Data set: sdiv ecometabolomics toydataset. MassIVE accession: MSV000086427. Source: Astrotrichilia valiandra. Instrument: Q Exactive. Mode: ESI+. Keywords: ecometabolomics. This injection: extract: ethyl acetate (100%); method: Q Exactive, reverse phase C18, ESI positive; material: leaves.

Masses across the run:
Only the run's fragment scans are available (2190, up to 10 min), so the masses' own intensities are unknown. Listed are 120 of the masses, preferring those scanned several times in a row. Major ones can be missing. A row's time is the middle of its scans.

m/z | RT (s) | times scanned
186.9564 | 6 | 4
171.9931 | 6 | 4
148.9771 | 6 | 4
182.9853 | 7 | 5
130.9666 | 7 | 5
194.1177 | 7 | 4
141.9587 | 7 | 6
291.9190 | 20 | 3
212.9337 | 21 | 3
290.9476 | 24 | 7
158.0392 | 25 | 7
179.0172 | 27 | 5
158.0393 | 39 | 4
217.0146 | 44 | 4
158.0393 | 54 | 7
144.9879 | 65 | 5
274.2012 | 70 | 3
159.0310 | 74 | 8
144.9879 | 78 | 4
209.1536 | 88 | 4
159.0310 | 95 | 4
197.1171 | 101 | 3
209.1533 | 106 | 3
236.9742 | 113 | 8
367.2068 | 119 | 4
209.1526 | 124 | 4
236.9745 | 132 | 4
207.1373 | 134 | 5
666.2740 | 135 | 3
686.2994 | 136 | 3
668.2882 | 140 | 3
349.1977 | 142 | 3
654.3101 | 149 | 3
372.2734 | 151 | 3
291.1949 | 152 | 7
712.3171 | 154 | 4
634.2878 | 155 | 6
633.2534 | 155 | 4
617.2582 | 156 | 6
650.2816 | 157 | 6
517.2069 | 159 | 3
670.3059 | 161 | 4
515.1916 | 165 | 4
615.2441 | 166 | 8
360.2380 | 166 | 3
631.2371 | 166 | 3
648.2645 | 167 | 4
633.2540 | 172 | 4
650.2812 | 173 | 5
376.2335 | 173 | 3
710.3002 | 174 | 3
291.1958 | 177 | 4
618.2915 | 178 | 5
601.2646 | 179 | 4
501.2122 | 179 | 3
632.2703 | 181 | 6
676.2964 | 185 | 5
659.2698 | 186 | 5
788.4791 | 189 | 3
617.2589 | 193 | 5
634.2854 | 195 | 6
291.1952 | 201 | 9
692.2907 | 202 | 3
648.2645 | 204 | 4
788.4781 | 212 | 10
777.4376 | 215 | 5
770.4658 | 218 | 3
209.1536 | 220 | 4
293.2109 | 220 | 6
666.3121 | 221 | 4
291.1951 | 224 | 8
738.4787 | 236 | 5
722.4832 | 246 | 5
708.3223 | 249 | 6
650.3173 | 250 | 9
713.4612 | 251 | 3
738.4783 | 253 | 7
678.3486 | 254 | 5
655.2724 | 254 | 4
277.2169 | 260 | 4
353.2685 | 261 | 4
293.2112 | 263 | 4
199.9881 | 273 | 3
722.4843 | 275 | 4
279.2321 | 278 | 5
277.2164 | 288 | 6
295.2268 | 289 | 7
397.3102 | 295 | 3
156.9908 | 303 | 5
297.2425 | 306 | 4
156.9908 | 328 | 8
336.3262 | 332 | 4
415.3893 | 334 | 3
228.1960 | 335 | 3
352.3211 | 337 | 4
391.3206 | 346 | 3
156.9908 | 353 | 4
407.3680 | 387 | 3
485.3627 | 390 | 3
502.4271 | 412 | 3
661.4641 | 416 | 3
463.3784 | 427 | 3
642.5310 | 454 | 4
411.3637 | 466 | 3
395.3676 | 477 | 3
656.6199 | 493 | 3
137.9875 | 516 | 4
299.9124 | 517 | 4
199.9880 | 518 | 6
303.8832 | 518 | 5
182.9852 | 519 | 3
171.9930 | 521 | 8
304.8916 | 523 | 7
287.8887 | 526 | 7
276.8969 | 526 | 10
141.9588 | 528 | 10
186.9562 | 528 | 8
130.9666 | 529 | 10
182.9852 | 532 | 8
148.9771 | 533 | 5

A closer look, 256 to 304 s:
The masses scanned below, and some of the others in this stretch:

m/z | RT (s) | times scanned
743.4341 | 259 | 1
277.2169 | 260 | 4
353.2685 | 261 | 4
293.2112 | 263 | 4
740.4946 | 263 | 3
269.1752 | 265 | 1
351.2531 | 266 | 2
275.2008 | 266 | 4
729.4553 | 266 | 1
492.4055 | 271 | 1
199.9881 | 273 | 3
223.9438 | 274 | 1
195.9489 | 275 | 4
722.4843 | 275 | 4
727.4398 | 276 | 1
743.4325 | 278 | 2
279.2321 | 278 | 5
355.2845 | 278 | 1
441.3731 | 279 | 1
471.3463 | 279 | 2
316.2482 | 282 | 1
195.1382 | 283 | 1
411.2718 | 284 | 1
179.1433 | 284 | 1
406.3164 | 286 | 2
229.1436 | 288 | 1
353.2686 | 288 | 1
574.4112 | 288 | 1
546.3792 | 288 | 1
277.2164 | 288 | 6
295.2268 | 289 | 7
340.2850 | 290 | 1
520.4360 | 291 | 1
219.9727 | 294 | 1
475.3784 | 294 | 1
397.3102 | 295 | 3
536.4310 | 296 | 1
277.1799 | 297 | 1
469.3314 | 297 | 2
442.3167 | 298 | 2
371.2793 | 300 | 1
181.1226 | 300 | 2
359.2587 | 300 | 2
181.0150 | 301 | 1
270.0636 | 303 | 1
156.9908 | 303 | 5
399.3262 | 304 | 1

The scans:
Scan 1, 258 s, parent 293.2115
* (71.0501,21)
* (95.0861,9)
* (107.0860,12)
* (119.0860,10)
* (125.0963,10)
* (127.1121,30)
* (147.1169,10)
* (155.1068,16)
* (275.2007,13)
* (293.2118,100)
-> Composition C18H29O3+; not identified further.
Assigned peaks:
  m/z 293.2118 C18H29O3+ (precursor)
  m/z 275.2007 C18H27O2+ (loss of H2O)
  m/z 155.1068 C9H15O2+ (loss of C9H14O)
  m/z 147.1169 C11H15+ (loss of C7H14O3)
  m/z 127.1121 C8H15O+ (loss of C10H14O2)
  m/z 125.0963 C8H13O+ (loss of C10H16O2)
  m/z 119.0860 C9H11+ (loss of C9H18O3)
  m/z 107.0860 C8H11+ (loss of C10H18O3)
  m/z 95.0861 C7H11+ (loss of C11H18O3)
  m/z 71.0501 C4H7O+

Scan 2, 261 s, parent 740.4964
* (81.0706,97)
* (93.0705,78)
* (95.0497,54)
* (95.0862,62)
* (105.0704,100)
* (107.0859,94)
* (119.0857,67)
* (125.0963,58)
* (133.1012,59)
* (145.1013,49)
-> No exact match. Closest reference: a known compound, CC1(C)CCC2(C(=O)OC3OC(CO)C(O)C(O)C3O)CCC3(C)C(=CCC4C5(C)CC(O)C(O)C(C)(C)C5C(O)CC43C)C2C1O ([M+NH4]+ 684.4317), shifted by +56.0626 (+C4H8). Ion C40H70NO11+, neutral C40H66O11. The scaffold is a hypothesis.
Assigned peaks:
  m/z 145.1013 C11H13+
  m/z 133.1012 C10H13+
  m/z 125.0963 C8H13O+
  m/z 119.0857 C9H11+
  m/z 107.0859 C8H11+
  m/z 105.0704 C8H9+
  m/z 95.0862 C7H11+
  m/z 93.0705 C7H9+
  m/z 81.0706 C6H9+

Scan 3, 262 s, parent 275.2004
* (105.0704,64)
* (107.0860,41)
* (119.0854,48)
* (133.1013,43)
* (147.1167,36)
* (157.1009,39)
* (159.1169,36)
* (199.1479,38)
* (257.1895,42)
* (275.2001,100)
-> Composition C18H27O2+; not identified further. Class: Fatty Acyls.
Assigned peaks:
  m/z 275.2001 C18H27O2+ (precursor)
  m/z 199.1479 C15H19+ (loss of C3H8O2)
  m/z 159.1169 C12H15+ (loss of C6H12O2)
  m/z 157.1009 C12H13+ (loss of C6H14O2)
  m/z 147.1167 C11H15+ (loss of C7H12O2)
  m/z 133.1013 C10H13+ (loss of C8H14O2)
  m/z 119.0854 C9H11+ (loss of C9H16O2)
  m/z 107.0860 C8H11+ (loss of C10H16O2)
  m/z 105.0704 C8H9+ (loss of C10H18O2)

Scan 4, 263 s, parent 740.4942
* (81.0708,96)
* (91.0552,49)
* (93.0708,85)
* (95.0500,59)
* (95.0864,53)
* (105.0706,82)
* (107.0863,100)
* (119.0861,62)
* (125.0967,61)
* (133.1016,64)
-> Ion C40H70NO11+, likely [M+NH4]+ of C40H66O11; structure open.
Assigned peaks:
  m/z 133.1016 C10H13+
  m/z 125.0967 C8H13O+
  m/z 119.0861 C9H11+
  m/z 107.0863 C8H11+
  m/z 105.0706 C8H9+
  m/z 95.0864 C7H11+
  m/z 95.0500 C6H7O+
  m/z 93.0708 C7H9+
  m/z 91.0552 C7H7+
  m/z 81.0708 C6H9+

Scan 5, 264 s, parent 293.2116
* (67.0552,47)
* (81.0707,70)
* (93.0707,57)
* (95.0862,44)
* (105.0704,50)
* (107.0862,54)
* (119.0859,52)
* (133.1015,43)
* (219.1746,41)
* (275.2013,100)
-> Composition C18H29O3+; not identified further. Class: Fatty Acyls.
Assigned peaks:
  m/z 275.2013 C18H27O2+ (loss of H2O)
  m/z 219.1746 C15H23O+ (loss of C3H6O2)
  m/z 133.1015 C10H13+ (loss of C8H16O3)
  m/z 119.0859 C9H11+ (loss of C9H18O3)
  m/z 107.0862 C8H11+ (loss of C10H18O3)
  m/z 105.0704 C8H9+ (loss of C10H20O3)
  m/z 95.0862 C7H11+ (loss of C11H18O3)
  m/z 93.0707 C7H9+
  m/z 81.0707 C6H9+
  m/z 67.0552 C5H7+

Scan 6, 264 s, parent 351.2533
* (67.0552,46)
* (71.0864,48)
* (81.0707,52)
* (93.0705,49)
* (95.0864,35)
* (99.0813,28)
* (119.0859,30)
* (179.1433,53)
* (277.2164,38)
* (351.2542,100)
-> Composition C21H35O4+; not identified further.
Assigned peaks:
  m/z 351.2542 C21H35O4+ (precursor)
  m/z 277.2164 C18H29O2+ (loss of C3H6O2)
  m/z 179.1433 C12H19O+ (loss of C9H16O3)
  m/z 119.0859 C9H11+
  m/z 99.0813 C6H11O+
  m/z 95.0864 C7H11+
  m/z 93.0705 C7H9+
  m/z 81.0707 C6H9+
  m/z 71.0864 C5H11+
  m/z 67.0552 C5H7+

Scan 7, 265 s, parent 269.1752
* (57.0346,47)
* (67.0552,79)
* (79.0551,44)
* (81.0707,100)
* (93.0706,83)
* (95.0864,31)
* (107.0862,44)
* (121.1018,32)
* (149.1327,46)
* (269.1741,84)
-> Composition C15H25O4+; not identified further.
Assigned peaks:
  m/z 269.1741 C15H25O4+ (precursor)
  m/z 149.1327 C11H17+ (loss of C4H8O4)
  m/z 121.1018 C9H13+ (loss of C6H12O4)
  m/z 107.0862 C8H11+ (loss of C7H14O4)
  m/z 95.0864 C7H11+ (loss of C8H14O4)
  m/z 93.0706 C7H9+ (loss of C8H16O4)
  m/z 81.0707 C6H9+ (loss of C9H16O4)
  m/z 79.0551 C6H7+ (loss of C9H18O4)
  m/z 67.0552 C5H7+
  m/z 57.0346 C3H5O+

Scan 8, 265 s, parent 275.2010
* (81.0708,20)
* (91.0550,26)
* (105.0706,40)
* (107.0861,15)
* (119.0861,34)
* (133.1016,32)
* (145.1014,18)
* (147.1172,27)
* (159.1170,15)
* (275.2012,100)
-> Composition C18H27O2+; not identified further. Class: Fatty Acyls.
Assigned peaks:
  m/z 275.2012 C18H27O2+ (precursor)
  m/z 159.1170 C12H15+ (loss of C6H12O2)
  m/z 147.1172 C11H15+ (loss of C7H12O2)
  m/z 145.1014 C11H13+ (loss of C7H14O2)
  m/z 133.1016 C10H13+ (loss of C8H14O2)
  m/z 119.0861 C9H11+ (loss of C9H16O2)
  m/z 107.0861 C8H11+ (loss of C10H16O2)
  m/z 105.0706 C8H9+ (loss of C10H18O2)
  m/z 91.0550 C7H7+ (loss of C11H20O2)
  m/z 81.0708 C6H9+ (loss of C12H18O2)

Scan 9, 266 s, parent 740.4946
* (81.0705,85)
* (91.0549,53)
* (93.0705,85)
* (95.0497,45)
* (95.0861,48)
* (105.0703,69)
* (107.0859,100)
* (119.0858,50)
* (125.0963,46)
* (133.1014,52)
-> Ion C40H70NO11+, likely [M+NH4]+ of C40H66O11; structure open.
Assigned peaks:
  m/z 133.1014 C10H13+
  m/z 125.0963 C8H13O+
  m/z 119.0858 C9H11+
  m/z 107.0859 C8H11+
  m/z 105.0703 C8H9+
  m/z 95.0861 C7H11+
  m/z 95.0497 C6H7O+
  m/z 93.0705 C7H9+
  m/z 91.0549 C7H7+
  m/z 81.0705 C6H9+

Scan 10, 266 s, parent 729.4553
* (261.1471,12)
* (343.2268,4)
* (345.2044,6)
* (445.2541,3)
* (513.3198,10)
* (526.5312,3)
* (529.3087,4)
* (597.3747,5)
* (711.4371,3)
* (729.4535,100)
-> Ion formula probably C40H66NaO10+. Another ion of the same compound would help confirm this.

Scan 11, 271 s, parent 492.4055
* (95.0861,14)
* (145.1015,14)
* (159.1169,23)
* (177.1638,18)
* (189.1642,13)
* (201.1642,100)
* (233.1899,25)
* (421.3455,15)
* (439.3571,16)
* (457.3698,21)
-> Ion C30H54NO4+, likely [M+NH4]+ of C30H50O4; structure open. Class: Prenol lipids.
Assigned peaks:
  m/z 457.3698 C30H49O3+ (loss of H2O + NH3)
  m/z 439.3571 C30H47O2+ (loss of 2 H2O + NH3)
  m/z 233.1899 C16H25O+
  m/z 201.1642 C15H21+
  m/z 189.1642 C14H21+
  m/z 177.1638 C13H21+
  m/z 159.1169 C12H15+
  m/z 145.1015 C11H13+
  m/z 95.0861 C7H11+
Chance of each structure for C30H50O4 [M+NH4]+:
  Soyasapogenol A, CC1(C)CC2C3=CCC4C5(C)CCC(O)C(C)(CO)C5CCC4(C)C3(C)CCC2(C)C(O)C1O: 0.18
  CC1(C)CC2C3=CCC4C5(C)CC(O)C(O)C(C)(C)C5CCC4(C)C3(C)C(O)CC2(C)CC1O: 0.03
  something else: 0.79

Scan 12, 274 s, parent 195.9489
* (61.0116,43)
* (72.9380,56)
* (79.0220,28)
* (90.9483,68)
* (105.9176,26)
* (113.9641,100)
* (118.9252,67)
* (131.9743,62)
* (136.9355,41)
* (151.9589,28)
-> Reads as inorganic or metal-containing ion.

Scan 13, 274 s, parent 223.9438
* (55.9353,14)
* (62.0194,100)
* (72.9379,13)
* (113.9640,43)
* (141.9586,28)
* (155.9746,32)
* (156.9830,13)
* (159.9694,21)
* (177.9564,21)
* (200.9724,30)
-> Reads as inorganic or metal-containing ion.

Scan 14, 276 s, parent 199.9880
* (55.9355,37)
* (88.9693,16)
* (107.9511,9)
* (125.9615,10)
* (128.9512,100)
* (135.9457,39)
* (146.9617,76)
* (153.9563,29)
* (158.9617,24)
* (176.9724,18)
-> Reads as inorganic or metal-containing ion.

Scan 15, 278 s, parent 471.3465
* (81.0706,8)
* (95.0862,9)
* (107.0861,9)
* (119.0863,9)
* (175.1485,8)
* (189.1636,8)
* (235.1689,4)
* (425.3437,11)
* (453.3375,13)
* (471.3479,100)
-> Level 3: C30H46O4 | [M+H]+ | enoxolone or isomer | CC1(C(=O)O)CCC2(C)CCC3(C)C(=CC(=O)C4C5(C)CCC(O)C(C)(C)C5CCC43C)C2C1 Ambiguous: CC1(C(=O)O)CCC2(C)CCC3(C)C(=C2C1)CC(=O)C1C2(C)CCC(O)C(C)(C)C2CCC13C fits too. Belongs to Lipids and lipid-like molecules / Prenol lipids.
Assigned peaks:
  m/z 471.3479 C30H47O4+ (precursor)
  m/z 453.3375 C30H45O3+ (loss of H2O)
  m/z 425.3437 C29H45O2+ (loss of CH2O2)
  m/z 189.1636 C14H21+
  m/z 175.1485 C13H19+
  m/z 119.0863 C9H11+
  m/z 107.0861 C8H11+
  m/z 95.0862 C7H11+
  m/z 81.0706 C6H9+

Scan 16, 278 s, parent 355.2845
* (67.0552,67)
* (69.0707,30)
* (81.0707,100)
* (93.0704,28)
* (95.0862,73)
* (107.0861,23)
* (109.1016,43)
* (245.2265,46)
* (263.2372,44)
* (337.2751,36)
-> Ion C21H39O4+, likely [M+H]+ of C21H38O4; structure open.
Assigned peaks:
  m/z 337.2751 C21H37O3+ (loss of H2O)
  m/z 263.2372 C18H31O+ (loss of C3H8O3)
  m/z 245.2265 C18H29+
  m/z 109.1016 C8H13+
  m/z 107.0861 C8H11+
  m/z 95.0862 C7H11+
  m/z 93.0704 C7H9+
  m/z 81.0707 C6H9+
  m/z 69.0707 C5H9+
  m/z 67.0552 C5H7+

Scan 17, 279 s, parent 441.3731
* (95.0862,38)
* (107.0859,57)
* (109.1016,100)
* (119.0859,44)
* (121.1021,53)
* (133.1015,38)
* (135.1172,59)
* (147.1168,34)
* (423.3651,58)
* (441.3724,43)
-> Ion C30H49O2+, likely [M+H]+ of C30H48O2; structure open. Class: Prenol lipids.
Assigned peaks:
  m/z 441.3724 C30H49O2+ (precursor)
  m/z 423.3651 C30H47O+ (loss of H2O)
  m/z 147.1168 C11H15+
  m/z 135.1172 C10H15+
  m/z 133.1015 C10H13+
  m/z 121.1021 C9H13+
  m/z 119.0859 C9H11+
  m/z 109.1016 C8H13+
  m/z 107.0859 C8H11+
  m/z 95.0862 C7H11+
Chance of each structure:
  Soyaspongenol C, CC1(C)C=CC2(C)CCC3(C)C(=CCC4C5(C)CCC(O)C(C)(CO)C5CCC43C)C2C1 as [M+H]+: 0.14
  soyasapogenol B, CC1(C)CC(O)C2(C)CCC3(C)C(=CCC4C5(C)CCC(O)C(C)(CO)C5CCC43C)C2C1 as [M+H-H2O]+: 0.08
  CC1C(=O)CCC2C1(C)CCC1C2(C)CCC2(C)C3CC(C)(CO)CCC3(CO)CCC12C as [M+H-H2O]+: 0.03
  something else: 0.75

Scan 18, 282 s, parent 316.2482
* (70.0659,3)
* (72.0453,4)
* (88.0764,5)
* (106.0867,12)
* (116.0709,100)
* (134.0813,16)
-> Composition C17H34NO4+; not identified further. Class: Fatty Acyls.
Assigned peaks:
  m/z 134.0813 C5H12NO3+ (loss of C12H22O)
  m/z 116.0709 C5H10NO2+
  m/z 106.0867 C4H12NO2+
  m/z 88.0764 C4H10NO+
  m/z 72.0453 C3H6NO+

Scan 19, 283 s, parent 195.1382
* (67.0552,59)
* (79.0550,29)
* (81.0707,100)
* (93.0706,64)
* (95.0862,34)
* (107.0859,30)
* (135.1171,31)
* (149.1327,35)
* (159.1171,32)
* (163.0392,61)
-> Composition C12H19O2+; not identified further.
Assigned peaks:
  m/z 159.1171 C12H15+ (loss of 2 H2O)
  m/z 149.1327 C11H17+ (loss of CH2O2)
  m/z 135.1171 C10H15+ (loss of C2H4O2)
  m/z 107.0859 C8H11+ (loss of C4H8O2)
  m/z 95.0862 C7H11+ (loss of C5H8O2)
  m/z 93.0706 C7H9+ (loss of C5H10O2)
  m/z 81.0707 C6H9+ (loss of C6H10O2)
  m/z 79.0550 C6H7+ (loss of C6H12O2)
  m/z 67.0552 C5H7+ (loss of C7H12O2)

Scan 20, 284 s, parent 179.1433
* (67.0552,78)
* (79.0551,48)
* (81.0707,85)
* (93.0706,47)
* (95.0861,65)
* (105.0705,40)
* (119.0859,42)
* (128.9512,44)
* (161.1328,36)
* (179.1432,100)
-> Composition C12H19O+; not identified further.
Assigned peaks:
  m/z 179.1432 C12H19O+ (precursor)
  m/z 161.1328 C12H17+ (loss of H2O)
  m/z 119.0859 C9H11+ (loss of C3H8O)
  m/z 105.0705 C8H9+ (loss of C4H10O)
  m/z 95.0861 C7H11+ (loss of C5H8O)
  m/z 93.0706 C7H9+ (loss of C5H10O)
  m/z 81.0707 C6H9+ (loss of C6H10O)
  m/z 79.0551 C6H7+ (loss of C6H12O)
  m/z 67.0552 C5H7+ (loss of C7H12O)

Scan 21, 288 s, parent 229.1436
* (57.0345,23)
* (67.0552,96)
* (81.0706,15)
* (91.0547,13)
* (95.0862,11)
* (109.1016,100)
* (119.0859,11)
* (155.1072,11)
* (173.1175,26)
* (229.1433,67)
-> Ion C12H21O4+, likely [M+H]+ of C12H20O4; structure open.
Assigned peaks:
  m/z 229.1433 C12H21O4+ (precursor)
  m/z 173.1175 C9H17O3+ (loss of C3H4O)
  m/z 155.1072 C9H15O2+ (loss of C3H6O2)
  m/z 119.0859 C9H11+
  m/z 109.1016 C8H13+ (loss of C4H8O4)
  m/z 95.0862 C7H11+ (loss of C5H10O4)
  m/z 91.0547 C7H7+
  m/z 81.0706 C6H9+ (loss of C6H12O4)
  m/z 67.0552 C5H7+ (loss of C7H14O4)
  m/z 57.0345 C3H5O+ (loss of C9H16O3)

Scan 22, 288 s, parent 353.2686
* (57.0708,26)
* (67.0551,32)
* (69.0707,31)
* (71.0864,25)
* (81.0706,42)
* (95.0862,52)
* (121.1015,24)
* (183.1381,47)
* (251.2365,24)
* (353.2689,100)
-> Composition C21H37O4+; not identified further.
Assigned peaks:
  m/z 353.2689 C21H37O4+ (precursor)
  m/z 183.1381 C11H19O2+ (loss of C10H18O2)
  m/z 121.1015 C9H13+
  m/z 95.0862 C7H11+
  m/z 81.0706 C6H9+
  m/z 71.0864 C5H11+
  m/z 69.0707 C5H9+
  m/z 67.0551 C5H7+
  m/z 57.0708 C4H9+

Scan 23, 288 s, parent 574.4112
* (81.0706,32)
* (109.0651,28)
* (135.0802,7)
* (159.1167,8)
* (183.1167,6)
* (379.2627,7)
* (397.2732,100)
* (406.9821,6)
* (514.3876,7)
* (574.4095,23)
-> By mass alone: 159.1167 C12H15+, 109.0651 C7H9O+, 81.0706 C6H9+.

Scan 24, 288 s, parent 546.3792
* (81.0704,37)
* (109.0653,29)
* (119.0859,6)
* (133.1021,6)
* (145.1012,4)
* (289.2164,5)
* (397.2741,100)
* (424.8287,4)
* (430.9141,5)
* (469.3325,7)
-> Ion C32H52NO6+, likely [M+NH4]+ of C32H48O6; structure open.
Assigned peaks:
  m/z 469.3325 C30H45O4+ (loss of C2H7NO2)
  m/z 397.2741 C26H37O3+ (loss of C6H15NO3)
  m/z 289.2164 C19H29O2+
  m/z 145.1012 C11H13+
  m/z 133.1021 C10H13+
  m/z 119.0859 C9H11+
  m/z 109.0653 C7H9O+
  m/z 81.0704 C6H9+
Chance of each structure for C32H48O6 [M+NH4]+:
  Alisol C monoacetate, CC(=O)OC(CC(C)C1=C2CC(O)C3C4(C)CCC(=O)C(C)(C)C4CCC3(C)C2(C)CC1=O)C1OC1(C)C: 0.13
  something else: 0.87

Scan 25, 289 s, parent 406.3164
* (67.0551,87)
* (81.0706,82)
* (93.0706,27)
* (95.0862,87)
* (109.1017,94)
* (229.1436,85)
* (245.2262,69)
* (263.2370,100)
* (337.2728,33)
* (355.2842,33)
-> Ion C21H44NO6+, likely [M+NH4]+ of C21H40O6; structure open.
Assigned peaks:
  m/z 263.2370 C18H31O+
  m/z 245.2262 C18H29+
  m/z 109.1017 C8H13+
  m/z 95.0862 C7H11+
  m/z 93.0706 C7H9+
  m/z 81.0706 C6H9+
  m/z 67.0551 C5H7+

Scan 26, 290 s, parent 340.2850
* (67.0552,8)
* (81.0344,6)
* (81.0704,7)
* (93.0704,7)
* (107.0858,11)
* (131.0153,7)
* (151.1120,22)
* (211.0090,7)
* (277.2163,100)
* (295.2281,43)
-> Composition C20H38NO3+; not identified further.
Assigned peaks:
  m/z 295.2281 C18H31O3+ (loss of C2H7N)
  m/z 277.2163 C18H29O2+
  m/z 151.1120 C10H15O+ (loss of C10H23NO2)
  m/z 107.0858 C8H11+
  m/z 93.0704 C7H9+
  m/z 81.0704 C6H9+
  m/z 81.0344 C5H5O+
  m/z 67.0552 C5H7+
Chance of each structure for C20H34O3 [M+NH4]+:
  11-(5-pentylfuran-2-yl)undecanoic acid, CCCCCc1ccc(CCCCCCCCCCC(=O)O)o1: 0.38
  CCCc1oc(CCCCCCCCCCC(=O)O)c(C)c1C: 0.05
  ethyl 9-(5-pentylfuran-2-yl)nonanoate, CCCCCc1ccc(CCCCCCCCC(=O)OCC)o1: 0.04
  something else: 0.53

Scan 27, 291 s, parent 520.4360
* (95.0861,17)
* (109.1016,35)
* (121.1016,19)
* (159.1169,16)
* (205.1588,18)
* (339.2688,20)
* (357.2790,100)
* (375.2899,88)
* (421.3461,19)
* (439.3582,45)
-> Ion formula probably C32H58NO4+. A better scan would help confirm this.
Assigned peaks:
  m/z 439.3582 C30H47O2+
  m/z 421.3461 C30H45O+
  m/z 375.2899 C24H39O3+ (loss of C8H19NO)
  m/z 205.1588 C14H21O+
  m/z 159.1169 C12H15+
  m/z 121.1016 C9H13+
  m/z 109.1016 C8H13+
  m/z 95.0861 C7H11+

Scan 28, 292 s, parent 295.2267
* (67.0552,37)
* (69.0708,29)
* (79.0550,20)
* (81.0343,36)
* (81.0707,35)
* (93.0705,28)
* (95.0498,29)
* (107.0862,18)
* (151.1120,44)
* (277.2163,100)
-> Composition C18H31O3+; not identified further. Class: Fatty Acyls.
Assigned peaks:
  m/z 277.2163 C18H29O2+ (loss of H2O)
  m/z 151.1120 C10H15O+ (loss of C8H16O2)
  m/z 107.0862 C8H11+ (loss of C10H20O3)
  m/z 95.0498 C6H7O+
  m/z 93.0705 C7H9+
  m/z 81.0707 C6H9+
  m/z 81.0343 C5H5O+
  m/z 79.0550 C6H7+
  m/z 69.0708 C5H9+
  m/z 67.0552 C5H7+

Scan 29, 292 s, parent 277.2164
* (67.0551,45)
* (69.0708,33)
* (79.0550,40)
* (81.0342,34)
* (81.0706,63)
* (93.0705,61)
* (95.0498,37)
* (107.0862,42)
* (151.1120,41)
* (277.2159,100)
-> Composition C18H29O2+; not identified further.
Assigned peaks:
  m/z 277.2159 C18H29O2+ (precursor)
  m/z 151.1120 C10H15O+ (loss of C8H14O)
  m/z 107.0862 C8H11+ (loss of C10H18O2)
  m/z 95.0498 C6H7O+ (loss of C12H22O)
  m/z 93.0705 C7H9+ (loss of C11H20O2)
  m/z 81.0706 C6H9+ (loss of C12H20O2)
  m/z 81.0342 C5H5O+ (loss of C13H24O)
  m/z 79.0550 C6H7+ (loss of C12H22O2)
  m/z 69.0708 C5H9+
  m/z 67.0551 C5H7+

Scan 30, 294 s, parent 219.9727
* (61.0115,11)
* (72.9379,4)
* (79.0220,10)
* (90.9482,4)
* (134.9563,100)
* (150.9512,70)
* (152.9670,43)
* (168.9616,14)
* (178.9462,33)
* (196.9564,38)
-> Reads as inorganic or metal-containing ion.

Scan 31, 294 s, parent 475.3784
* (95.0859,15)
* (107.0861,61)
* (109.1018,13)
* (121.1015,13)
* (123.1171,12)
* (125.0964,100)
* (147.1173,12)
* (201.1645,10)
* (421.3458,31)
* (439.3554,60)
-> Composition C30H51O4+; not identified further. Class: Prenol lipids.
Assigned peaks:
  m/z 201.1645 C15H21+
  m/z 147.1173 C11H15+
  m/z 125.0964 C8H13O+
  m/z 123.1171 C9H15+
  m/z 121.1015 C9H13+
  m/z 109.1018 C8H13+
  m/z 107.0861 C8H11+
  m/z 95.0859 C7H11+
Chance of each structure for C30H50O4 [M+H]+:
  CC(C)(O)C1CCC(C)(C2CCC3(C)C2C(O)CC2C4(C)CCC(=O)C(C)(C)C4CCC23C)O1: 0.26
  CC(C)(O)C1CCC(C)(C2CCC3(C)C2CC(O)C2C4(C)CCC(=O)C(C)(C)C4CCC23C)O1: 0.07
  CC(C)(O)C1CCC(C)(C2CCC3(C)C2C(O)CC2C3(C)CCC34CC3(C)C(O)CCC24C)O1: 0.03
  something else: 0.64

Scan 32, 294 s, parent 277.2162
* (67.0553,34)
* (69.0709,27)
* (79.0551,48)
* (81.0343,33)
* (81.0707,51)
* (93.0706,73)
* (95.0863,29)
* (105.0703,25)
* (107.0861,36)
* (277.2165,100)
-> Composition C18H29O2+; not identified further.
Assigned peaks:
  m/z 277.2165 C18H29O2+ (precursor)
  m/z 107.0861 C8H11+ (loss of C10H18O2)
  m/z 105.0703 C8H9+ (loss of C10H20O2)
  m/z 95.0863 C7H11+ (loss of C11H18O2)
  m/z 93.0706 C7H9+ (loss of C11H20O2)
  m/z 81.0707 C6H9+ (loss of C12H20O2)
  m/z 81.0343 C5H5O+ (loss of C13H24O)
  m/z 79.0551 C6H7+ (loss of C12H22O2)
  m/z 69.0709 C5H9+
  m/z 67.0553 C5H7+

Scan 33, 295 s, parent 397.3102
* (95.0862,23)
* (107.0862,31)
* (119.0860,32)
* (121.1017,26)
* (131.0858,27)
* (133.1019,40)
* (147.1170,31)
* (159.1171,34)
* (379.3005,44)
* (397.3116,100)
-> Composition C27H41O2+; not identified further.
Assigned peaks:
  m/z 397.3116 C27H41O2+ (precursor)
  m/z 379.3005 C27H39O+ (loss of H2O)
  m/z 159.1171 C12H15+
  m/z 147.1170 C11H15+
  m/z 133.1019 C10H13+
  m/z 131.0858 C10H11+
  m/z 121.1017 C9H13+
  m/z 119.0860 C9H11+
  m/z 107.0862 C8H11+
  m/z 95.0862 C7H11+

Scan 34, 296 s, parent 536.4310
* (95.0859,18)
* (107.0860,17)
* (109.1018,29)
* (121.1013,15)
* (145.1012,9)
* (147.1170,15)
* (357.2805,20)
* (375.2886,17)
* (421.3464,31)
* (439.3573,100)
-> Ion formula probably C32H58NO5+.
Assigned peaks:
  m/z 439.3573 C30H47O2+
  m/z 421.3464 C30H45O+
  m/z 147.1170 C11H15+
  m/z 145.1012 C11H13+
  m/z 121.1013 C9H13+
  m/z 109.1018 C8H13+
  m/z 107.0860 C8H11+
  m/z 95.0859 C7H11+
Chance of each structure for C32H54O5 [M+NH4]+:
  24-Hydroxygeminivitamin D3, C=C1C(=CC=C2CCCC3(C)C2CCC3C(CCCC(C)(C)O)CCC(O)C(C)(C)O)CC(O)CC1O: 0.39
  something else: 0.61

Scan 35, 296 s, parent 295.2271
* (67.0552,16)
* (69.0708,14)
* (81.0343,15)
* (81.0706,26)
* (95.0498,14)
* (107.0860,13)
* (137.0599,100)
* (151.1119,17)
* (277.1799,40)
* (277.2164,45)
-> Composition C18H31O3+; not identified further.
Assigned peaks:
  m/z 277.2164 C18H29O2+ (loss of H2O)
  m/z 151.1119 C10H15O+ (loss of C8H16O2)
  m/z 137.0599 C8H9O2+ (loss of C10H22O)
  m/z 107.0860 C8H11+ (loss of C10H20O3)
  m/z 95.0498 C6H7O+
  m/z 81.0706 C6H9+
  m/z 81.0343 C5H5O+
  m/z 69.0708 C5H9+
  m/z 67.0552 C5H7+

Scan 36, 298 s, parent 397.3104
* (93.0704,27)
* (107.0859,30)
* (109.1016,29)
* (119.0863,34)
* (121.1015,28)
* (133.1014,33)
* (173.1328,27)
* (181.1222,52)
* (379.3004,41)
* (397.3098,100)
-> Composition C27H41O2+; not identified further.
Assigned peaks:
  m/z 397.3098 C27H41O2+ (precursor)
  m/z 379.3004 C27H39O+ (loss of H2O)
  m/z 181.1222 C11H17O2+
  m/z 173.1328 C13H17+
  m/z 133.1014 C10H13+
  m/z 121.1015 C9H13+
  m/z 119.0863 C9H11+
  m/z 109.1016 C8H13+
  m/z 107.0859 C8H11+
  m/z 93.0704 C7H9+

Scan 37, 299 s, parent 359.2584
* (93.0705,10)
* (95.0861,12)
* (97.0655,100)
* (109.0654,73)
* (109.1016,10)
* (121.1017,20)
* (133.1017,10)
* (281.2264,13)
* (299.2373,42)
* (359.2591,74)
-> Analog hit: testosterone acetate | CC(=O)OC1CCC2C3CCC4=CC(=O)CCC4(C)C3CCC12C | [M+H]+ | delta +28.0313 | +C2H4. Ion C23H35O3+, neutral C23H34O3. The formula is firmer than the structure.
Assigned peaks:
  m/z 359.2591 C23H35O3+ (precursor)
  m/z 299.2373 C21H31O+ (loss of C2H4O2)
  m/z 281.2264 C21H29+ (loss of C2H6O3)
  m/z 133.1017 C10H13+
  m/z 121.1017 C9H13+
  m/z 109.1016 C8H13+
  m/z 109.0654 C7H9O+
  m/z 97.0655 C6H9O+
  m/z 95.0861 C7H11+
  m/z 93.0705 C7H9+

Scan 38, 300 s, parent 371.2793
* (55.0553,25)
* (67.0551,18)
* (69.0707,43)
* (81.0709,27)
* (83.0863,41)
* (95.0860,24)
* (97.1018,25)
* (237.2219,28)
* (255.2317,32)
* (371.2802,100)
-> Ion formula probably C21H39O5+.
Assigned peaks:
  m/z 371.2802 C21H39O5+ (precursor)
  m/z 255.2317 C16H31O2+ (loss of C5H8O3)
  m/z 237.2219 C16H29O+ (loss of C5H10O4)
  m/z 97.1018 C7H13+
  m/z 95.0860 C7H11+
  m/z 83.0863 C6H11+
  m/z 81.0709 C6H9+
  m/z 69.0707 C5H9+
  m/z 67.0551 C5H7+
  m/z 55.0553 C4H7+

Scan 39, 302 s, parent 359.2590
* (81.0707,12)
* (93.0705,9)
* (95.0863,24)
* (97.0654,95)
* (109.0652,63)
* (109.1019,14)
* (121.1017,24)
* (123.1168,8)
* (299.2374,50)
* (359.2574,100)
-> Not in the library, but it fragments like Testosterone propionate (CCC(=O)OC1CCC2C3CCC4=CC(=O)CCC4(C)C3CCC12C) offset by +14.0157 = +CH2. Likely C23H34O3, observed as [M+H]+. Treat the relationship as a lead only.
Assigned peaks:
  m/z 359.2574 C23H35O3+ (precursor)
  m/z 121.1017 C9H13+
  m/z 109.1019 C8H13+
  m/z 109.0652 C7H9O+
  m/z 97.0654 C6H9O+
  m/z 95.0863 C7H11+
  m/z 93.0705 C7H9+
  m/z 81.0707 C6H9+

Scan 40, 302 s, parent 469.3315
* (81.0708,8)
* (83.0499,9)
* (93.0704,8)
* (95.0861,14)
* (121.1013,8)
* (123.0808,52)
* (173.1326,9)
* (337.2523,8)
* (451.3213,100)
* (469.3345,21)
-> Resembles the [M+H-H2O]+ spectrum of enoxolone (CC1(C(=O)O)CCC2(C)CCC3(C)C(=CC(=O)C4C5(C)CCC(O)C(C)(C)C5CCC43C)C2C1, m/z 453.3363); the precursor differs by +O. Ion formula C30H45O4+. The link is tentative.
Assigned peaks:
  m/z 469.3345 C30H45O4+ (precursor)
  m/z 451.3213 C30H43O3+ (loss of H2O)
  m/z 173.1326 C13H17+
  m/z 123.0808 C8H11O+
  m/z 121.1013 C9H13+
  m/z 95.0861 C7H11+
  m/z 93.0704 C7H9+
  m/z 83.0499 C5H7O+
  m/z 81.0708 C6H9+

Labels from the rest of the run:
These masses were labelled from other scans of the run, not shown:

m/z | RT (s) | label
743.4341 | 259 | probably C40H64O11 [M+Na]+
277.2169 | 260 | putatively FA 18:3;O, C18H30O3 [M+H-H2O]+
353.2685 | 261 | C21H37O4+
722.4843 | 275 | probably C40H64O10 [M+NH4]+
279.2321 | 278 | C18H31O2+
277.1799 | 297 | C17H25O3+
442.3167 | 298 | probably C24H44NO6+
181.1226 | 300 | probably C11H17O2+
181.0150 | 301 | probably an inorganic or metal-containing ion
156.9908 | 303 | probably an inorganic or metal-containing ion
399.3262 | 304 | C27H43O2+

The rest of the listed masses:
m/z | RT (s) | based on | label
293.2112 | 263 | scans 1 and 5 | C18H29O3+
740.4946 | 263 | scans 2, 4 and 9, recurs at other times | probably C40H66O11 [M+NH4]+ (perhaps background, or a peak's tail)
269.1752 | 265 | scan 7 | C15H25O4+
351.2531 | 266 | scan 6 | C21H35O4+
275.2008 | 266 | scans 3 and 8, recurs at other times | C18H27O2+ (perhaps background, or a peak's tail)
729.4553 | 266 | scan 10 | tentatively C40H66NaO10+
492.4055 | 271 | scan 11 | probably C30H50O4 [M+NH4]+
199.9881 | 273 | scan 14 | probably an inorganic or metal-containing ion
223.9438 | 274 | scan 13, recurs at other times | probably an inorganic or metal-containing ion (perhaps background, or a peak's tail)
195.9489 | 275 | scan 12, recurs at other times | probably an inorganic or metal-containing ion (perhaps background, or a peak's tail)
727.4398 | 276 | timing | probably [M+Na]+ of the molecule that gives 722.4843 (C40H64O10)
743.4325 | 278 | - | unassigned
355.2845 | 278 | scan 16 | probably C21H38O4 [M+H]+
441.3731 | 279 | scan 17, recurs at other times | probably C30H48O2 [M+H]+ (perhaps background, or a peak's tail)
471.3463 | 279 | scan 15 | tentatively enoxolone or an isomer, C30H46O4 [M+H]+
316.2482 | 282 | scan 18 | C17H34NO4+
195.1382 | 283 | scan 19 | C12H19O2+
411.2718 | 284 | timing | probably [M+Na]+ of the molecule that gives 406.3164 (C21H40O6)
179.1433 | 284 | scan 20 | C12H19O+
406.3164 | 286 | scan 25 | probably C21H40O6 [M+NH4]+
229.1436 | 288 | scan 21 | probably C12H20O4 [M+H]+
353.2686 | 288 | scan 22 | C21H37O4+
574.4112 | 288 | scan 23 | unassigned
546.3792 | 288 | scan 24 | probably C32H48O6 [M+NH4]+
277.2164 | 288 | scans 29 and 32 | C18H29O2+
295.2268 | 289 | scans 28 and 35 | C18H31O3+
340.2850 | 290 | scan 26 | C20H38NO3+
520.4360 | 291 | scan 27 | tentatively C32H58NO4+
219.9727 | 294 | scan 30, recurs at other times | probably an inorganic or metal-containing ion (perhaps background, or a peak's tail)
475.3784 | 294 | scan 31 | C30H51O4+
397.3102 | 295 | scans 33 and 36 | C27H41O2+
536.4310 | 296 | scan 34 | tentatively C32H58NO5+
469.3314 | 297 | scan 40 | C30H45O4+
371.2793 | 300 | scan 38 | tentatively C21H39O5+
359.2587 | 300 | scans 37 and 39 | probably C23H34O3 [M+H]+
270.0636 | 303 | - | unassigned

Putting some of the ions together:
- At 275 s, 2 masses probably come from one molecule, C40H64O10: 722.4843 [M+NH4]+ and 727.4398 [M+Na]+.
- At 286 s, 2 masses probably come from one molecule, C21H40O6: 406.3164 [M+NH4]+ and 411.2718 [M+Na]+.